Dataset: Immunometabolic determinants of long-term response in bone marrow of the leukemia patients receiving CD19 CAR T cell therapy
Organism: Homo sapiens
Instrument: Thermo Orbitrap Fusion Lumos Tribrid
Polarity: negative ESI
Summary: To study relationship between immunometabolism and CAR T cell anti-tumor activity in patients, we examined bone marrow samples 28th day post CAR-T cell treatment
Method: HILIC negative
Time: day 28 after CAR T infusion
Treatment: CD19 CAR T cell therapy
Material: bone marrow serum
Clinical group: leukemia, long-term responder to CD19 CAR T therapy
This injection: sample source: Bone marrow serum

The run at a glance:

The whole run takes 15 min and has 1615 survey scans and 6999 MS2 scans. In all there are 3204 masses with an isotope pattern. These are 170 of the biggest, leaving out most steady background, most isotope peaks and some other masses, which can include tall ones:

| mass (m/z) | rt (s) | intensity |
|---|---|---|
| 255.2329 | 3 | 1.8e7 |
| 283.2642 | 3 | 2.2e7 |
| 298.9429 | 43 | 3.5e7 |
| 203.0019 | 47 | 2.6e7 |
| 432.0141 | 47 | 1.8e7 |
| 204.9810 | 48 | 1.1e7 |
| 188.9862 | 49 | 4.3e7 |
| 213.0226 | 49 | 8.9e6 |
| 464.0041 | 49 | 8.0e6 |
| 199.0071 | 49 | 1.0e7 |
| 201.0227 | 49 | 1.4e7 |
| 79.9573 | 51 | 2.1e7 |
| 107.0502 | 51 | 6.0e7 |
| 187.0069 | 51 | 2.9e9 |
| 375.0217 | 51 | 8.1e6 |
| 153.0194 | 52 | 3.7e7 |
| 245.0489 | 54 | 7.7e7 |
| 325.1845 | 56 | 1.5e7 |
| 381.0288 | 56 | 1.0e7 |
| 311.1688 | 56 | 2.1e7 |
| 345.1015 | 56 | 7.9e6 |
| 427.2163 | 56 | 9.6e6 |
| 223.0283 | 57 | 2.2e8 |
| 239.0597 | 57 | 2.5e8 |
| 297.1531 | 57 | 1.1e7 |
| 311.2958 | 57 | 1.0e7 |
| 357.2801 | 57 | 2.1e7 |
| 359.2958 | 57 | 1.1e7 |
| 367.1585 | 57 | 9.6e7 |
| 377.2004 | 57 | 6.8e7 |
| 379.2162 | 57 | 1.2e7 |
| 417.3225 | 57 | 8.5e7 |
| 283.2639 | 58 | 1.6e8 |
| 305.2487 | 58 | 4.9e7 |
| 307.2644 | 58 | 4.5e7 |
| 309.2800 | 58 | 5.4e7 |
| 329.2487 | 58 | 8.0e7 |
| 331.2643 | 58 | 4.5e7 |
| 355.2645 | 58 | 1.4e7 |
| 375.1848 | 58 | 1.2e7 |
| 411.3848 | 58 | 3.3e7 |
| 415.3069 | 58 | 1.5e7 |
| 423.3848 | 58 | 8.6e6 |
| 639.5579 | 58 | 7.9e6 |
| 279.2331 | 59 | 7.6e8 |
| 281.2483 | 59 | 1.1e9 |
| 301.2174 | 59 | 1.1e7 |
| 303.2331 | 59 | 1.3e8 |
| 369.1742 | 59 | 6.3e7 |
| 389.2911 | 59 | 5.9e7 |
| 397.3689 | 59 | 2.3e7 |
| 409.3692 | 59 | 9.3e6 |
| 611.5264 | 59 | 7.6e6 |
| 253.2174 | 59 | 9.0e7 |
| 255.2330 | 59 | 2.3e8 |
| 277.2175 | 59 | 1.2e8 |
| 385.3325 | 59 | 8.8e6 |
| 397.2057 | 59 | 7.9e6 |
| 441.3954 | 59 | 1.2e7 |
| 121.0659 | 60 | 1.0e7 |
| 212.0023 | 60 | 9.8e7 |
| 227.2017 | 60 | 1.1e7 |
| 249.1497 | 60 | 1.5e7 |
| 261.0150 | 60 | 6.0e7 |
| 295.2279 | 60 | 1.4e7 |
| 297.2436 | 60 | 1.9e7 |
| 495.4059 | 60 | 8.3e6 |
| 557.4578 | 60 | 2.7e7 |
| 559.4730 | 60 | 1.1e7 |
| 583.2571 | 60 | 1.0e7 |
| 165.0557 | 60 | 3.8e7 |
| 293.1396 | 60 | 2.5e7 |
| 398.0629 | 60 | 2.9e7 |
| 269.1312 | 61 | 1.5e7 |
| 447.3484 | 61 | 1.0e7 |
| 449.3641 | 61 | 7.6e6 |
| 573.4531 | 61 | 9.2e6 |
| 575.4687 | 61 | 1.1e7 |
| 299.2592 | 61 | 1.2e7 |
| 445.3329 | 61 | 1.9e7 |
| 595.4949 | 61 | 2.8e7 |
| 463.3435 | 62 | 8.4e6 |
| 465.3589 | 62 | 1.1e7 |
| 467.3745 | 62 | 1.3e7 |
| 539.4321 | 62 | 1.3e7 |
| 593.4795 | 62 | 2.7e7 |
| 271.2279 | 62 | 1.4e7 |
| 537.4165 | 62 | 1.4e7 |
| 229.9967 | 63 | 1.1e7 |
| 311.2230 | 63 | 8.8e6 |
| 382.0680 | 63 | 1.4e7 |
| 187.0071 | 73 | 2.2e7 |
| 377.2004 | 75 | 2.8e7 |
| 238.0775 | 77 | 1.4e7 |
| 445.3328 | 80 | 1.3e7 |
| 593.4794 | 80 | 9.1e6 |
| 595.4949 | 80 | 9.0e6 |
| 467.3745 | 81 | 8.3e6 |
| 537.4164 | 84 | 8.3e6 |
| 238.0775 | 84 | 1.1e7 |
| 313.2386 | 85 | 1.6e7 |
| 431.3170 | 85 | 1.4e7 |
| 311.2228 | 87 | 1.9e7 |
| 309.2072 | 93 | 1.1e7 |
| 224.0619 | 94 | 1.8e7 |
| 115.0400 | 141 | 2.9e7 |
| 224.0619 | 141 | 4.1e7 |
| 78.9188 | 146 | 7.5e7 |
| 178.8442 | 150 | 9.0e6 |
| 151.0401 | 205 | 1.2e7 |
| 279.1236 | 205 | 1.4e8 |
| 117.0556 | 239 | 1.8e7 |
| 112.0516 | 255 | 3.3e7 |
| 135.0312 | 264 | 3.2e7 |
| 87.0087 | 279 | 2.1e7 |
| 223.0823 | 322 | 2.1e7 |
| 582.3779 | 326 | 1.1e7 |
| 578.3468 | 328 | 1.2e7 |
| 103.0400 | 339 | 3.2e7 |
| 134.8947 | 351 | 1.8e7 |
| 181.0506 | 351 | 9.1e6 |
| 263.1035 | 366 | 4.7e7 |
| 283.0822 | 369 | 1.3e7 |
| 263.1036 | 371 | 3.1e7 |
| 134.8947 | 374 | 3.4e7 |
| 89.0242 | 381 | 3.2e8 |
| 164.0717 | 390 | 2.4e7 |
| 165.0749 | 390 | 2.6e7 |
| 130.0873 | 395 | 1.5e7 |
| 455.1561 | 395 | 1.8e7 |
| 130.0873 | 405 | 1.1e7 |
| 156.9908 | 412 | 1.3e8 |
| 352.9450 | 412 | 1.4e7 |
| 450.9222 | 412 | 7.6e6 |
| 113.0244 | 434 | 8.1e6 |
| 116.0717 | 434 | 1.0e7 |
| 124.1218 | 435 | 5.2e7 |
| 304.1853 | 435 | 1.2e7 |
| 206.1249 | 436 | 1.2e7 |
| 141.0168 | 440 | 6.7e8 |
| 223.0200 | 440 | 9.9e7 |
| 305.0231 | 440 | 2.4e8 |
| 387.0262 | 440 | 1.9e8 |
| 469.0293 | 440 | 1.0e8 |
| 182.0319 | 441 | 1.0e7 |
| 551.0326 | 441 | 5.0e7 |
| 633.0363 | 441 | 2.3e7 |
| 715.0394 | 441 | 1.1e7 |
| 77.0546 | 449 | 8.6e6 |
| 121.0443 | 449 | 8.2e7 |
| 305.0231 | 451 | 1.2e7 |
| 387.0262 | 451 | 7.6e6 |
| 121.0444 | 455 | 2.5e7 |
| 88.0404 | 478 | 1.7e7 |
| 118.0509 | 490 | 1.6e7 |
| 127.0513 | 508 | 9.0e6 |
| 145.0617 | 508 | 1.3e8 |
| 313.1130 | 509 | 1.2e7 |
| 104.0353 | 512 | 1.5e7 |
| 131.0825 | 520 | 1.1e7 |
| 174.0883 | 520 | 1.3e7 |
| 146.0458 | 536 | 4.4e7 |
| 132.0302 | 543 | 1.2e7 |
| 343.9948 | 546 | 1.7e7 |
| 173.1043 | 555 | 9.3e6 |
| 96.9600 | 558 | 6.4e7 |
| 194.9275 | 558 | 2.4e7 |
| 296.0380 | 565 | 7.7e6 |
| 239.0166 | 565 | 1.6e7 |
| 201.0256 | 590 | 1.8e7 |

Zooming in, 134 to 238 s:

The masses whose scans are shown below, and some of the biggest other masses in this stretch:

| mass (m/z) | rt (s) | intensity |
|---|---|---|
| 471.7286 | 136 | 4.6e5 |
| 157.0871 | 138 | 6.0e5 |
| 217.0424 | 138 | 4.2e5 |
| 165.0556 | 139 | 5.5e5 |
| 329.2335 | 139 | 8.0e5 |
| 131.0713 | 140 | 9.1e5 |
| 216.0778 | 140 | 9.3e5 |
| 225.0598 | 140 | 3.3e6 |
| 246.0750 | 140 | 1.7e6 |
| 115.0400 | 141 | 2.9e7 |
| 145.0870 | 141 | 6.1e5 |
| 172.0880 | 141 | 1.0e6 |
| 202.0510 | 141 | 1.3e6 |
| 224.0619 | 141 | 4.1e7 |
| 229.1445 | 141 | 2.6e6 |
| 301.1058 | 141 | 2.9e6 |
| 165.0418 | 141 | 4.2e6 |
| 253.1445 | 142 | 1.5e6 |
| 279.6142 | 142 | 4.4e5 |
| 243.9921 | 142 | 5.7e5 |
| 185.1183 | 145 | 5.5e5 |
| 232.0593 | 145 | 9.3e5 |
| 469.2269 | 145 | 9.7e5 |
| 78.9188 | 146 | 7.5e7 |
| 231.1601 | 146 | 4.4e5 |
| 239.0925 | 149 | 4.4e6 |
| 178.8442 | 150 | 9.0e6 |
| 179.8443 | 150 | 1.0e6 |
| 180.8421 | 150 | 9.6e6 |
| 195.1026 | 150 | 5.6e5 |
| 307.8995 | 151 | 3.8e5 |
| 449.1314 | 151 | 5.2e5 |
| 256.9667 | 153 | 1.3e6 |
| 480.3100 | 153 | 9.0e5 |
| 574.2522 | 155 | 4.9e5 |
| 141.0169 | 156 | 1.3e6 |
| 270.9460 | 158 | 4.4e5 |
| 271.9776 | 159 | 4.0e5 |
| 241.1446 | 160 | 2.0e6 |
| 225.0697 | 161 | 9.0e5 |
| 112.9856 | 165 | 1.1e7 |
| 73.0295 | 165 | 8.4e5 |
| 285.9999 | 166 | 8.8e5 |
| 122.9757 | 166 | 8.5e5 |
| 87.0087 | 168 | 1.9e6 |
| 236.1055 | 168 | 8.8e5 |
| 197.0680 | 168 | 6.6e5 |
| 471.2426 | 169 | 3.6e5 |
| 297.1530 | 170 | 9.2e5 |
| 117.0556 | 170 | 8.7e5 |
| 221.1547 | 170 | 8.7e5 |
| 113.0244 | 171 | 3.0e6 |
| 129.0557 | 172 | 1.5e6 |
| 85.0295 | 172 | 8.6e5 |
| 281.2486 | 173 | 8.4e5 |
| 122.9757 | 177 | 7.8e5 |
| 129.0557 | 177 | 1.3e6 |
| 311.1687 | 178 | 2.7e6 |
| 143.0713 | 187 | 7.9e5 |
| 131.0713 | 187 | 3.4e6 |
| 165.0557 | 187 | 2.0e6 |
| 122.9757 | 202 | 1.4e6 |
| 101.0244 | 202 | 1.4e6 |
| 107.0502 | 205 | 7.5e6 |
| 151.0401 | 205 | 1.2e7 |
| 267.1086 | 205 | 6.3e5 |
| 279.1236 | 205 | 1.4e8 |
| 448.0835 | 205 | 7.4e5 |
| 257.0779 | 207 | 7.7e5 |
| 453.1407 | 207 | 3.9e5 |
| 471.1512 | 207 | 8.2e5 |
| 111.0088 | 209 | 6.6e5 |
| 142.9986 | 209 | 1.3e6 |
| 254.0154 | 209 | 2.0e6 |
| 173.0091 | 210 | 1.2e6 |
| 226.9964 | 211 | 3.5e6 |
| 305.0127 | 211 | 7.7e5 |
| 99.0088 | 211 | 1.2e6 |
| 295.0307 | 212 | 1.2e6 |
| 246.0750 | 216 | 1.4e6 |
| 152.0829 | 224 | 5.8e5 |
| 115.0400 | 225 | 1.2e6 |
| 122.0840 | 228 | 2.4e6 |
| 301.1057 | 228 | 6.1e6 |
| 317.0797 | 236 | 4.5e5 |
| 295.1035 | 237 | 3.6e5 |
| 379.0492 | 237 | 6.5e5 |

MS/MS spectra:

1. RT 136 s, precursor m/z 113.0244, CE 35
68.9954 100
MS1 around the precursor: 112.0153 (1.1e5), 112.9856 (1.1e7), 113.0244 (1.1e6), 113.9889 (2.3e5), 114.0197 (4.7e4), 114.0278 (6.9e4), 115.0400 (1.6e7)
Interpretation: Likely formula C5H6O3 ([M-H]-, ion C5H5O3-). Some main peaks are unassigned, so the spectrum may be mixed. The spectrum may be mixed.

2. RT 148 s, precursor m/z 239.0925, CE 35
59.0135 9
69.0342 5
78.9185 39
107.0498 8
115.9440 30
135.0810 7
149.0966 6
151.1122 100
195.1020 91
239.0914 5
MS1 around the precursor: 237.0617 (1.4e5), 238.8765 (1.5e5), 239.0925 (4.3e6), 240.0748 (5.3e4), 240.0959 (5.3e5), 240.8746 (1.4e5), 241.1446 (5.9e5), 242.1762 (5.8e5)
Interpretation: Likely formula C12H16O5 ([M-H]-, ion C12H15O5-).
Assigned peaks:
  m/z 59.0135 C2H3O2-
  m/z 69.0342 C4H5O-
  m/z 107.0498 C7H7O-
  m/z 135.0810 C9H11O-
  m/z 149.0966 C10H13O-
  m/z 151.1122 C10H15O-
  m/z 195.1020 C11H15O3-
  m/z 239.0914 precursor

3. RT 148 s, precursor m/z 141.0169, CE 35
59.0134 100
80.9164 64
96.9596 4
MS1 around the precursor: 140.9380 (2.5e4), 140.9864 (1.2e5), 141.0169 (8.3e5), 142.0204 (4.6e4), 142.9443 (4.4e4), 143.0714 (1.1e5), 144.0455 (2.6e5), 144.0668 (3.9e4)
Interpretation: Composition C4H6NaO4-; not identified further. This ion alone may not settle the call.
Assigned peaks:
  m/z 59.0134 C2H3O2-

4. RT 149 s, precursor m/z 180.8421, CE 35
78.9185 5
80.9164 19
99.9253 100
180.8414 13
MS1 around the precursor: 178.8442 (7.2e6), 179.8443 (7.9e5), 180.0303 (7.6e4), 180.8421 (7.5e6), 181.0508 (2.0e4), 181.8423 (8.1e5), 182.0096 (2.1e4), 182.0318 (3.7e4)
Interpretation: Reads as inorganic or metal-containing ion.

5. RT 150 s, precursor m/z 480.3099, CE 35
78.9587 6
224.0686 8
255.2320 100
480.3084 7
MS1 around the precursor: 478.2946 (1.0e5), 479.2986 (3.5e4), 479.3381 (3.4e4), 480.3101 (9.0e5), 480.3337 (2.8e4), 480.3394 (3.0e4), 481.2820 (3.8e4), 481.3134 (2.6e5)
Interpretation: Composition C23H47NO7P-; not identified further.
Assigned peaks:
  m/z 78.9587 O3P-
  m/z 224.0686 C7H15NO5P-
  m/z 255.2320 C16H31O2-
  m/z 480.3084 precursor

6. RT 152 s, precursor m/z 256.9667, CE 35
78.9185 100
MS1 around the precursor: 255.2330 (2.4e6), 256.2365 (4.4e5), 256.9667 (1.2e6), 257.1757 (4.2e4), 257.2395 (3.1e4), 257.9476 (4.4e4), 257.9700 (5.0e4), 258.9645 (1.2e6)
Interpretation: Ion formula probably C6H10BrO6-.
Possible structures (probability):
  3-bromo-5-(hydroxymethyl)oxolane-2,4-diol, OCC1OC(O)C(Br)C1O as [M+HCOO]- 9%
  5-bromo-2,3,4-trihydroxypentanal, O=CC(O)C(O)C(O)CBr as [M+HCOO]- 5%
  5-bromooxane-2,3,4-triol, OC1OCC(Br)C(O)C1O as [M+HCOO]- 4%
  2,3,4,5,6-pentahydroxyhexanoyl bromide, O=C(Br)C(O)C(O)C(O)C(O)CO as [M-H]- 4%
  something else 78%
Assigned peaks:
  m/z 78.9185 Br-

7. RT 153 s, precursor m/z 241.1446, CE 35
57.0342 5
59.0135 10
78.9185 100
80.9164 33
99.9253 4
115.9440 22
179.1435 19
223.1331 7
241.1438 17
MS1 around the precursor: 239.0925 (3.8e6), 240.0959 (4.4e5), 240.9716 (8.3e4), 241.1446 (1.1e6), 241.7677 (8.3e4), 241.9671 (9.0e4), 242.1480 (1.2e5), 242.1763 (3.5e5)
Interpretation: Likely formula C13H22O4 ([M-H]-, ion C13H21O4-). Some main peaks are unassigned, so the spectrum may be mixed.

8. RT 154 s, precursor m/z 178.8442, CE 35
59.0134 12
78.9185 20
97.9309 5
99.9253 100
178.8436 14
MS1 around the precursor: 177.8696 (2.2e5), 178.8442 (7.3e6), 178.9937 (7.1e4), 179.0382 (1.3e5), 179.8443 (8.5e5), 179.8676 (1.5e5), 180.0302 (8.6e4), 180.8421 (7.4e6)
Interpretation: Reads as inorganic or metal-containing ion.

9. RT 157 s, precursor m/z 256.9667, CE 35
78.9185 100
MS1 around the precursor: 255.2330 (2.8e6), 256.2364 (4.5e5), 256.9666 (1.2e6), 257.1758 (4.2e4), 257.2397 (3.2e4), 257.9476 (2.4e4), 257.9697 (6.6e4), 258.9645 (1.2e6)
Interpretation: Ion formula probably C6H10BrO6-.
Possible structures (probability):
  3-bromo-5-(hydroxymethyl)oxolane-2,4-diol, OCC1OC(O)C(Br)C1O as [M+HCOO]- 9%
  5-bromo-2,3,4-trihydroxypentanal, O=CC(O)C(O)C(O)CBr as [M+HCOO]- 5%
  5-bromooxane-2,3,4-triol, OC1OCC(Br)C(O)C1O as [M+HCOO]- 4%
  2,3,4,5,6-pentahydroxyhexanoyl bromide, O=C(Br)C(O)C(O)C(O)C(O)CO as [M-H]- 4%
  something else 78%
Assigned peaks:
  m/z 78.9185 Br-

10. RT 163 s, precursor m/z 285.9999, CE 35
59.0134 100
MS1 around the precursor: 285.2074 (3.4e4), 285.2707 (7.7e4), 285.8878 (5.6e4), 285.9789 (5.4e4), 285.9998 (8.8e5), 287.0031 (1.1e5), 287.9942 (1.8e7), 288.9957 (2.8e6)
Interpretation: Low-mass fragments fit 59.0134 C2H3O2-. Formula candidates: C5H10N3O7P2-, score 0.12; C7H10Cl2N3O5-, score 0.11. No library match.

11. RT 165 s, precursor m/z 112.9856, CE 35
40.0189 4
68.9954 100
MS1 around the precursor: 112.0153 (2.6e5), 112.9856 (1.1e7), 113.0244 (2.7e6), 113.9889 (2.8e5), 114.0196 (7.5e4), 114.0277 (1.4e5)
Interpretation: [M-H]- of C2HF3O2; best candidate, uncertain: Trifluoroacetic acid, O=C(O)C(F)(F)F.
Possible structures for C2HF3O2 [M-H]- (probability):
  Trifluoroacetic acid, O=C(O)C(F)(F)F 66%
  something else 34%
Assigned peaks:
  m/z 68.9954 CF3-

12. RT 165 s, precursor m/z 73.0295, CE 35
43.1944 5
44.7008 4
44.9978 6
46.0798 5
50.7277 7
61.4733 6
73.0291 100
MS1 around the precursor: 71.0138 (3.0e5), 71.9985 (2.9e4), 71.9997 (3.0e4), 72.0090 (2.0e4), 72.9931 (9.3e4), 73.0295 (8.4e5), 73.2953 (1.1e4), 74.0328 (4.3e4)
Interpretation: Composition C3H5O2-; not identified further. A better scan would help confirm this.

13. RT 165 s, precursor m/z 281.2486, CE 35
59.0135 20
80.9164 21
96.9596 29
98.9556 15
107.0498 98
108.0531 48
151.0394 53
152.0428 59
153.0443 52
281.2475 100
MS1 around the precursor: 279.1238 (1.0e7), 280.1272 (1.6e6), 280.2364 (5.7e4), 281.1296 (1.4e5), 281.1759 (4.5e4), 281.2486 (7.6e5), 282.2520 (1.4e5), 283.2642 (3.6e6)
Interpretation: Tentatively the lipid FA 18:1 (C18H34O2, [M-H]-). Some main peaks are unassigned, so the spectrum may be mixed.

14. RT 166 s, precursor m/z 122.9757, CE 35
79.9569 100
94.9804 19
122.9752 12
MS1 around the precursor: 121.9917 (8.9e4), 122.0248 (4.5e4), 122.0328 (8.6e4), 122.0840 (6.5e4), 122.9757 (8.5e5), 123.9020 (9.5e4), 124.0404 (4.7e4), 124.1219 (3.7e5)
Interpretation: Likely formula C2H4O4S ([M-H]-, ion C2H3O4S-).
Possible structures for C2H4O4S [M-H]- (probability):
  Sulfoacetaldehyde, O=CCS(=O)(=O)O 48%
  oxirane-2-sulfonic acid, O=S(=O)(O)C1CO1 4%
  something else 48%
Assigned peaks:
  m/z 94.9804 CH3O3S-
  m/z 122.9752 precursor

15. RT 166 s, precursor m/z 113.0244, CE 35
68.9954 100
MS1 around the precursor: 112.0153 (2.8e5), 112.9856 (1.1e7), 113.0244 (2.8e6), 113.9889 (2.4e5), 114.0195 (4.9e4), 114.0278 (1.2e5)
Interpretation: Likely formula C5H6O3 ([M-H]-, ion C5H5O3-). Some main peaks are unassigned, so the spectrum may be mixed. The spectrum may be mixed.

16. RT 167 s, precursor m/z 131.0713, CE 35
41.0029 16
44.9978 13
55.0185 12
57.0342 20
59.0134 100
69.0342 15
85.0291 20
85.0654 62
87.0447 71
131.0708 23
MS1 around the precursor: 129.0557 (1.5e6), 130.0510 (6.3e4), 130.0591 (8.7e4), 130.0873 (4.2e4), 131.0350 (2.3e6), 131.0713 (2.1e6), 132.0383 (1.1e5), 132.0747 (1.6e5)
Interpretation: Composition C6H11O3-; not identified further.
Assigned peaks:
  m/z 41.0029 C2HO-
  m/z 44.9978 CHO2-
  m/z 55.0185 C3H3O-
  m/z 57.0342 C3H5O-
  m/z 59.0134 C2H3O2-
  m/z 69.0342 C4H5O-
  m/z 85.0291 C4H5O2-
  m/z 85.0654 C5H9O-
  m/z 87.0447 C4H7O2-
  m/z 131.0708 precursor

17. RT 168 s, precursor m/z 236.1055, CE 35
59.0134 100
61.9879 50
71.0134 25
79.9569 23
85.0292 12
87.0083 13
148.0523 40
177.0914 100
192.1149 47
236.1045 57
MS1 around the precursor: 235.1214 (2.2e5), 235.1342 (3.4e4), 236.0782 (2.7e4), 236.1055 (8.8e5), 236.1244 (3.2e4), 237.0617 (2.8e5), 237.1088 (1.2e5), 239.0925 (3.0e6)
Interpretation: Precursor loses CO2 to 192.1149. Low-mass fragments fit 87.0083 C3H3O3-, 85.0292 C4H5O2-, 71.0134 C3H3O2-, 59.0134 C2H3O2-. Formula candidates: C9H19NO4P-, score 0.15. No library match.

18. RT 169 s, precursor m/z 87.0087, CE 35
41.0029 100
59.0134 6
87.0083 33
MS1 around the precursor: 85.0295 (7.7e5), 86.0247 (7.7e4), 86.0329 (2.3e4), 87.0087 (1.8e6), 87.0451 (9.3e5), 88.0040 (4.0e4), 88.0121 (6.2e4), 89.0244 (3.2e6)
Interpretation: Composition C3H3O3-; not identified further.
Assigned peaks:
  m/z 41.0029 C2HO-
  m/z 59.0134 C2H3O2-
  m/z 87.0083 precursor

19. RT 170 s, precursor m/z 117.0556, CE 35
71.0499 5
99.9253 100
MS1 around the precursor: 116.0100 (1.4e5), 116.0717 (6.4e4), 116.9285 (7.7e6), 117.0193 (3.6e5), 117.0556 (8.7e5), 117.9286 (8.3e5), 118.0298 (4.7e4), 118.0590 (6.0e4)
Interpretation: Composition C5H9O3-; not identified further. This ion alone may not settle the call. Some main peaks are unassigned, so the spectrum may be mixed. The spectrum may be mixed.

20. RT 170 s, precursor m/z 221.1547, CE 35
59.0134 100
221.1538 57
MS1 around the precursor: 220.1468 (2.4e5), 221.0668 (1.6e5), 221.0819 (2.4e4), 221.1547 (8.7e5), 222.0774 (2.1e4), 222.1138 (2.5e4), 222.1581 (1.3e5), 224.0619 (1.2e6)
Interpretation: Composition C14H21O2-; not identified further.
Assigned peaks:
  m/z 59.0134 C2H3O2-
  m/z 221.1538 precursor

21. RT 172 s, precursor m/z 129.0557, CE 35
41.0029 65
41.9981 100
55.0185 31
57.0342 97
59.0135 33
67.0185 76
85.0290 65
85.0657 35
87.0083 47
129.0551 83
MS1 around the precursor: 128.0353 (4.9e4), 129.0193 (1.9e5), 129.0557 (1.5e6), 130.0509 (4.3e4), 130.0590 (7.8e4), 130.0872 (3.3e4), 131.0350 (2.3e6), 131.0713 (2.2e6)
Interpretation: Composition C6H9O3-; not identified further.
Assigned peaks:
  m/z 41.0029 C2HO-
  m/z 55.0185 C3H3O-
  m/z 57.0342 C3H5O-
  m/z 59.0135 C2H3O2-
  m/z 67.0185 C4H3O-
  m/z 85.0290 C4H5O2-
  m/z 85.0657 C5H9O-
  m/z 87.0083 C3H3O3-
  m/z 129.0551 precursor

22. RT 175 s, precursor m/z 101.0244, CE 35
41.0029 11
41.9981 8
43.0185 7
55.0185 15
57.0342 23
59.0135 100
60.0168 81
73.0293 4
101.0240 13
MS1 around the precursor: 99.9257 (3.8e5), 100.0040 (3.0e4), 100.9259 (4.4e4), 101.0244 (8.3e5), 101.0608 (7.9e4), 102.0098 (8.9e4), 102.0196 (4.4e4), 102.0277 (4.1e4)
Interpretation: Composition C4H5O3-; not identified further.
Assigned peaks:
  m/z 41.0029 C2HO-
  m/z 43.0185 C2H3O-
  m/z 55.0185 C3H3O-
  m/z 57.0342 C3H5O-
  m/z 59.0135 C2H3O2-
  m/z 73.0293 C3H5O2-
  m/z 101.0240 precursor

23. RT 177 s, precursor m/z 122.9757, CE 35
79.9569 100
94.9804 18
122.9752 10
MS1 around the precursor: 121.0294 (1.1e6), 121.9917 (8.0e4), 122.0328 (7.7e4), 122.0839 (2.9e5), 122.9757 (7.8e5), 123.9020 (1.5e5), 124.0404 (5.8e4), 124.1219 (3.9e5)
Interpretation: Likely formula C2H4O4S ([M-H]-, ion C2H3O4S-). Class: Organic sulfonic acids and derivatives.
Possible structures for C2H4O4S [M-H]- (probability):
  Sulfoacetaldehyde, O=CCS(=O)(=O)O 48%
  oxirane-2-sulfonic acid, O=S(=O)(O)C1CO1 4%
  something else 48%
Assigned peaks:
  m/z 94.9804 CH3O3S-
  m/z 122.9752 precursor

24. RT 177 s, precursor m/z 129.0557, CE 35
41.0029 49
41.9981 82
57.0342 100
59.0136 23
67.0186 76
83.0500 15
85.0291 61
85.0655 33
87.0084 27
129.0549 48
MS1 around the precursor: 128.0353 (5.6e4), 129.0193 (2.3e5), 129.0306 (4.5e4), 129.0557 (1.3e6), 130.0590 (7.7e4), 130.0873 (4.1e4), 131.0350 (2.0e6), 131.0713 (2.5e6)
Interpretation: Composition C6H9O3-; not identified further.
Assigned peaks:
  m/z 41.0029 C2HO-
  m/z 57.0342 C3H5O-
  m/z 59.0136 C2H3O2-
  m/z 67.0186 C4H3O-
  m/z 83.0500 C5H7O-
  m/z 85.0291 C4H5O2-
  m/z 85.0655 C5H9O-
  m/z 87.0084 C3H3O3-
  m/z 129.0549 precursor

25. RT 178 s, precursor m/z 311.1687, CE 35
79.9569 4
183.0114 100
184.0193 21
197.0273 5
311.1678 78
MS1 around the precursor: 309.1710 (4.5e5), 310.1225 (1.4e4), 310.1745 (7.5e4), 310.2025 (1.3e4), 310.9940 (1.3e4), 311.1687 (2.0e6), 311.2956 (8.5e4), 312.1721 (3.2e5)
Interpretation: Likely formula C17H28O3S ([M-H]-, ion C17H27O3S-).
Possible structures for C17H28O3S [M-H]- (probability):
  4-undecan-3-ylbenzenesulfonic acid, CCCCCCCCC(CC)c1ccc(S(=O)(=O)O)cc1 13%
  4-undecan-6-ylbenzenesulfonic acid, CCCCCC(CCCCC)c1ccc(S(=O)(=O)O)cc1 11%
  C11-LAS, CCCCCCC(CCCC)c1ccc(S(=O)(=O)O)cc1 7%
  4-undecan-2-ylbenzenesulfonic acid, CCCCCCCCCC(C)c1ccc(S(=O)(=O)O)cc1 7%
  something else 62%
Assigned peaks:
  m/z 183.0114 C8H7O3S-
  m/z 184.0193 C8H8O3S-•
  m/z 197.0273 C9H9O3S-
  m/z 311.1678 precursor

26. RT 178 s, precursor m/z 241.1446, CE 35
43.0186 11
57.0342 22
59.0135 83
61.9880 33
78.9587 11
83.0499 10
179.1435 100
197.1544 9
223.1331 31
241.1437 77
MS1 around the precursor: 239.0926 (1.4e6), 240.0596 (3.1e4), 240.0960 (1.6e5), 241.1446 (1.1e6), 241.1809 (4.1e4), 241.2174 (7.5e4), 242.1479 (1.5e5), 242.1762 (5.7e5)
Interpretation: Composition C13H21O4-; not identified further.
Assigned peaks:
  m/z 43.0186 C2H3O-
  m/z 57.0342 C3H5O-
  m/z 59.0135 C2H3O2-
  m/z 83.0499 C5H7O-
  m/z 179.1435 C12H19O-
  m/z 197.1544 C12H21O2-
  m/z 223.1331 C13H19O3-
  m/z 241.1437 precursor

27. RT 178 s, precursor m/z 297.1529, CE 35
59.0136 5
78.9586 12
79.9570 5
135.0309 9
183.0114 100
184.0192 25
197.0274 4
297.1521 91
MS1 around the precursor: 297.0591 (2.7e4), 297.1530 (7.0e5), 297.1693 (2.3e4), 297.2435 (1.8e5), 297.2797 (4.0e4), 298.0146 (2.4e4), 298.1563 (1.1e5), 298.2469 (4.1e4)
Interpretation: Likely formula C16H26O3S ([M-H]-, ion C16H25O3S-).
Possible structures for C16H26O3S [M-H]- (probability):
  4-decan-2-ylbenzenesulfonic acid, CCCCCCCCC(C)c1ccc(S(=O)(=O)O)cc1 6%
  4-decan-3-ylbenzenesulfonic acid, CCCCCCCC(CC)c1ccc(S(=O)(=O)O)cc1 6%
  something else 88%
Assigned peaks:
  m/z 59.0136 C2H3O2-
  m/z 183.0114 C8H7O3S-
  m/z 184.0192 C8H8O3S-•
  m/z 197.0274 C9H9O3S-
  m/z 297.1521 precursor

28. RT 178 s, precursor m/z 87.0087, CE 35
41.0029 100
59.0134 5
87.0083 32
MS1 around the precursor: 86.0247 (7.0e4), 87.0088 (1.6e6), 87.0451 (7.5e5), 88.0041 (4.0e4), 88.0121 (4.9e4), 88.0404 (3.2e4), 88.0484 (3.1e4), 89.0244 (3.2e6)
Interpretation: Composition C3H3O3-; not identified further.
Assigned peaks:
  m/z 41.0029 C2HO-
  m/z 59.0134 C2H3O2-
  m/z 87.0083 precursor

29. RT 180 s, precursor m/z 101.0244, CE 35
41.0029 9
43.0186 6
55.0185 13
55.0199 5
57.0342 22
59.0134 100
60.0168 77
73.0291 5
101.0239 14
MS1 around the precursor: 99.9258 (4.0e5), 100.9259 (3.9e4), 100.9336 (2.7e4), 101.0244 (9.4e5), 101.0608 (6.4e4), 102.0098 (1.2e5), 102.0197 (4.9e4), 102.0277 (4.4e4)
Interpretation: Composition C4H5O3-; not identified further.
Assigned peaks:
  m/z 41.0029 C2HO-
  m/z 43.0186 C2H3O-
  m/z 55.0185 C3H3O-
  m/z 57.0342 C3H5O-
  m/z 59.0134 C2H3O2-
  m/z 73.0291 C3H5O2-
  m/z 101.0239 precursor

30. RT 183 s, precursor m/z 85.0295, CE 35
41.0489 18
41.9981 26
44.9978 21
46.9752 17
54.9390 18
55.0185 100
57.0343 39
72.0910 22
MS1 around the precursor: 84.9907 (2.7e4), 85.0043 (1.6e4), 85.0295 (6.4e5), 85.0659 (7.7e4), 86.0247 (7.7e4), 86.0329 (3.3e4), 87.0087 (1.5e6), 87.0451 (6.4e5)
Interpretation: Likely formula C4H6O2 ([M-H]-, ion C4H5O2-). A better scan would help confirm this.
Possible structures for C4H6O2 [M-H]- (probability):
  Methacrylic acid, C=C(C)C(=O)O 39%
  Cyclopropane carboxylic acid, O=C(O)C1CC1 6%
  something else 55%
Assigned peaks:
  m/z 44.9978 CHO2-
  m/z 55.0185 C3H3O-
  m/z 57.0343 C3H5O-

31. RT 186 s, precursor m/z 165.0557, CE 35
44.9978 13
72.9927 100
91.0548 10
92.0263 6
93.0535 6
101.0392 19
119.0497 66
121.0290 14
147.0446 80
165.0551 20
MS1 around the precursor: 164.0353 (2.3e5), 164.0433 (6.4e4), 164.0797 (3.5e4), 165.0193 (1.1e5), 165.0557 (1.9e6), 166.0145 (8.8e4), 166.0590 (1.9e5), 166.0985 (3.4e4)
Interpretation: C9H10O3, seen as [M-H]-. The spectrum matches 3-phenyllactic acid, C(=O)(O)C(O)Cc1ccccc1 (MSI level 2).
Assigned peaks:
  m/z 44.9978 CHO2-
  m/z 72.9927 C2HO3-
  m/z 91.0548 C7H7- (piece *Cc1ccccc1)
  m/z 101.0392 C8H5-
  m/z 119.0497 C8H7O-
  m/z 147.0446 C9H7O2-
  m/z 165.0551 precursor

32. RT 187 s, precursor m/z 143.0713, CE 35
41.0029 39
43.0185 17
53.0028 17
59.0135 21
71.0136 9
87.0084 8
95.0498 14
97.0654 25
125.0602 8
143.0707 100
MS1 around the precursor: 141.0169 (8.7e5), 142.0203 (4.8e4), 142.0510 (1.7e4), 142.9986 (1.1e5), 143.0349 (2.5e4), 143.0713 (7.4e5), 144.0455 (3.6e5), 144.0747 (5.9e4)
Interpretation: Composition C7H11O3-; not identified further.
Assigned peaks:
  m/z 41.0029 C2HO-
  m/z 43.0185 C2H3O-
  m/z 53.0028 C3HO-
  m/z 59.0135 C2H3O2-
  m/z 71.0136 C3H3O2-
  m/z 87.0084 C3H3O3-
  m/z 95.0498 C6H7O-
  m/z 97.0654 C6H9O-
  m/z 125.0602 C7H9O2-
  m/z 143.0707 precursor

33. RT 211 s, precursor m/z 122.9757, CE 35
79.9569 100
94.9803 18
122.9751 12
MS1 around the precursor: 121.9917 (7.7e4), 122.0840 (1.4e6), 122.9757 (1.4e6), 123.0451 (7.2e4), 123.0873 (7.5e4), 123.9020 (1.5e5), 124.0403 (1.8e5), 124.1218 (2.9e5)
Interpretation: Likely formula C2H4O4S ([M-H]-, ion C2H3O4S-).
Possible structures for C2H4O4S [M-H]- (probability):
  Sulfoacetaldehyde, O=CCS(=O)(=O)O 48%
  oxirane-2-sulfonic acid, O=S(=O)(O)C1CO1 4%
  something else 48%
Assigned peaks:
  m/z 94.9803 CH3O3S-
  m/z 122.9751 precursor

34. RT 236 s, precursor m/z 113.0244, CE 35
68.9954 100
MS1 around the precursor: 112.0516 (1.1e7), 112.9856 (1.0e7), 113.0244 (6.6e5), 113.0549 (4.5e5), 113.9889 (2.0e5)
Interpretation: Likely formula C5H6O3 ([M-H]-, ion C5H5O3-). Some main peaks are unassigned, so the spectrum may be mixed. The spectrum may be mixed.

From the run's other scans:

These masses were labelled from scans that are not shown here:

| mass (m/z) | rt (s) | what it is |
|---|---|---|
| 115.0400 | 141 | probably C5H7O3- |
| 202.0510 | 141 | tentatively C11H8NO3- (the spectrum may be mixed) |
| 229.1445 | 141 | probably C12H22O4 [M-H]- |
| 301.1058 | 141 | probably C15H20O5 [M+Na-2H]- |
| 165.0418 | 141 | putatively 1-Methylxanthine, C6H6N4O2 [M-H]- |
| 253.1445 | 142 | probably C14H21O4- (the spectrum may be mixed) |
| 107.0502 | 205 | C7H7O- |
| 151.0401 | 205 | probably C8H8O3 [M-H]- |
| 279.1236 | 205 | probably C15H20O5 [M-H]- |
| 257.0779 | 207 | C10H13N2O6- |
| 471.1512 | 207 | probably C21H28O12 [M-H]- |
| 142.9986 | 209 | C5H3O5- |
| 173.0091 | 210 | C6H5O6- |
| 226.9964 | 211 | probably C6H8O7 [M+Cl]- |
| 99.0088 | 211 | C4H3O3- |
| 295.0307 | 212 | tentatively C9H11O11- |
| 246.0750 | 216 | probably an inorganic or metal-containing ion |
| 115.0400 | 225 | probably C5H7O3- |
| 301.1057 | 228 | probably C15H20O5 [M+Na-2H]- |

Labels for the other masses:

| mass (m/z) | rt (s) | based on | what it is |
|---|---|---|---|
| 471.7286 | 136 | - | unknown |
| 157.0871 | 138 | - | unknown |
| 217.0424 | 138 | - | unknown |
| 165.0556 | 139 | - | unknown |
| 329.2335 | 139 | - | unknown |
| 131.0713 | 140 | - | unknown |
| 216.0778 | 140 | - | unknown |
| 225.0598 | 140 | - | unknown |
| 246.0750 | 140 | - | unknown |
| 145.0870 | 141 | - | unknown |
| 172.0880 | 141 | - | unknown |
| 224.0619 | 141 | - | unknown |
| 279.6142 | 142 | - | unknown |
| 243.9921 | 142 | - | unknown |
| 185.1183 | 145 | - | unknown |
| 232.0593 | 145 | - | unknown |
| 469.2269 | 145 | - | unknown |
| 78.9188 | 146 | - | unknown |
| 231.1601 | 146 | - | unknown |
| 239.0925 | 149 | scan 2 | probably C12H16O5 [M-H]- |
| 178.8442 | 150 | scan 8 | probably an inorganic or metal-containing ion |
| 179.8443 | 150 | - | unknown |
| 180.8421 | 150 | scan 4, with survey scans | probably an isotope peak of 178.8442 |
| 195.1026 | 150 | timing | probably an in-source fragment of the molecule that gives 239.0925 (C12H16O5) |
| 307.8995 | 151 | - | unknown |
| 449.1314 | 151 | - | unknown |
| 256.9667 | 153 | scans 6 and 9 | tentatively C6H10BrO6- |
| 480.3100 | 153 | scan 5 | C23H47NO7P- |
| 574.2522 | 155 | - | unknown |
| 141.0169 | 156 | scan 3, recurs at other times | probably C4H6NaO4- (perhaps background, or a peak's tail) |
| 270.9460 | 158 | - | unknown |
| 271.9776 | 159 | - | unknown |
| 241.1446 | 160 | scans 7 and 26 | probably C13H22O4 [M-H]- (the spectrum may be mixed) |
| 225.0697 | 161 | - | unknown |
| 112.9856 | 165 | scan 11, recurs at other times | tentatively Trifluoroacetic acid, C2HF3O2 [M-H]-, usually a lab contaminant (perhaps background, or a peak's tail) |
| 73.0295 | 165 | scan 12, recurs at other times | probably C3H5O2- (perhaps background, or a peak's tail) |
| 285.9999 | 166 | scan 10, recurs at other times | unknown (perhaps background, or a peak's tail) |
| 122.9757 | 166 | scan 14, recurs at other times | probably C2H4O4S [M-H]- (perhaps background, or a peak's tail) |
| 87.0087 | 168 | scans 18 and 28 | C3H3O3- |
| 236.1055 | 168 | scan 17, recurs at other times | unknown (perhaps background, or a peak's tail) |
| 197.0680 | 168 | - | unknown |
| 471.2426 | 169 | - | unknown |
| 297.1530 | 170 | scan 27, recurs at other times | probably C16H26O3S [M-H]- (perhaps background, or a peak's tail) |
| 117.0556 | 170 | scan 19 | probably C5H9O3- (the spectrum may be mixed) |
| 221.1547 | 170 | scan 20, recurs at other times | C14H21O2- (perhaps background, or a peak's tail) |
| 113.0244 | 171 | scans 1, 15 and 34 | probably C5H6O3 [M-H]- (the spectrum may be mixed) |
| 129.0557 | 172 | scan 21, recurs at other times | C6H9O3- (perhaps background, or a peak's tail) |
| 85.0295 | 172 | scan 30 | probably C4H6O2 [M-H]- |
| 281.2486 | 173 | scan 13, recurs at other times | tentatively FA 18:1, C18H34O2 [M-H]- (the spectrum may be mixed) (perhaps background, or a peak's tail) |
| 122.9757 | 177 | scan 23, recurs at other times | probably C2H4O4S [M-H]- (perhaps background, or a peak's tail) |
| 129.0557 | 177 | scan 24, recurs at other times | C6H9O3- (perhaps background, or a peak's tail) |
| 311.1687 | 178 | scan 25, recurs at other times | probably C17H28O3S [M-H]- (perhaps background, or a peak's tail) |
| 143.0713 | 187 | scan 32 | C7H11O3- |
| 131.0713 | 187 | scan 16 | C6H11O3- |
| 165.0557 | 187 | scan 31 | putatively 3-phenyllactic acid, C9H10O3 [M-H]- |
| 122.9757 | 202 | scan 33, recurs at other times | probably C2H4O4S [M-H]- (perhaps background, or a peak's tail) |
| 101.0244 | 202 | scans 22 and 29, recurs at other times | C4H5O3- (perhaps background, or a peak's tail) |
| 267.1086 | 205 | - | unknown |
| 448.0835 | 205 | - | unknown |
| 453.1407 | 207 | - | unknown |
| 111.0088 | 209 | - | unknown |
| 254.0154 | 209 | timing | probably [M+NO3]- of the molecule that gives 226.9964 (C6H8O7) |
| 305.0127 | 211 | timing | probably [M+CF3COO]- of the molecule that gives 226.9964 (C6H8O7) |
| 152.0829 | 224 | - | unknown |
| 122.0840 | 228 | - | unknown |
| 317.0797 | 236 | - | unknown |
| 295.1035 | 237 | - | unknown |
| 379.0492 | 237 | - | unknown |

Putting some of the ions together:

- At 149 s, 2 masses probably come from one molecule, C12H16O5: 239.0925 [M-H]- and 195.1026 fragment.
- At 211 s, 3 masses probably come from one molecule, C6H8O7: 226.9964 [M+Cl]-, 254.0154 [M+NO3]- and 305.0127 [M+CF3COO]-.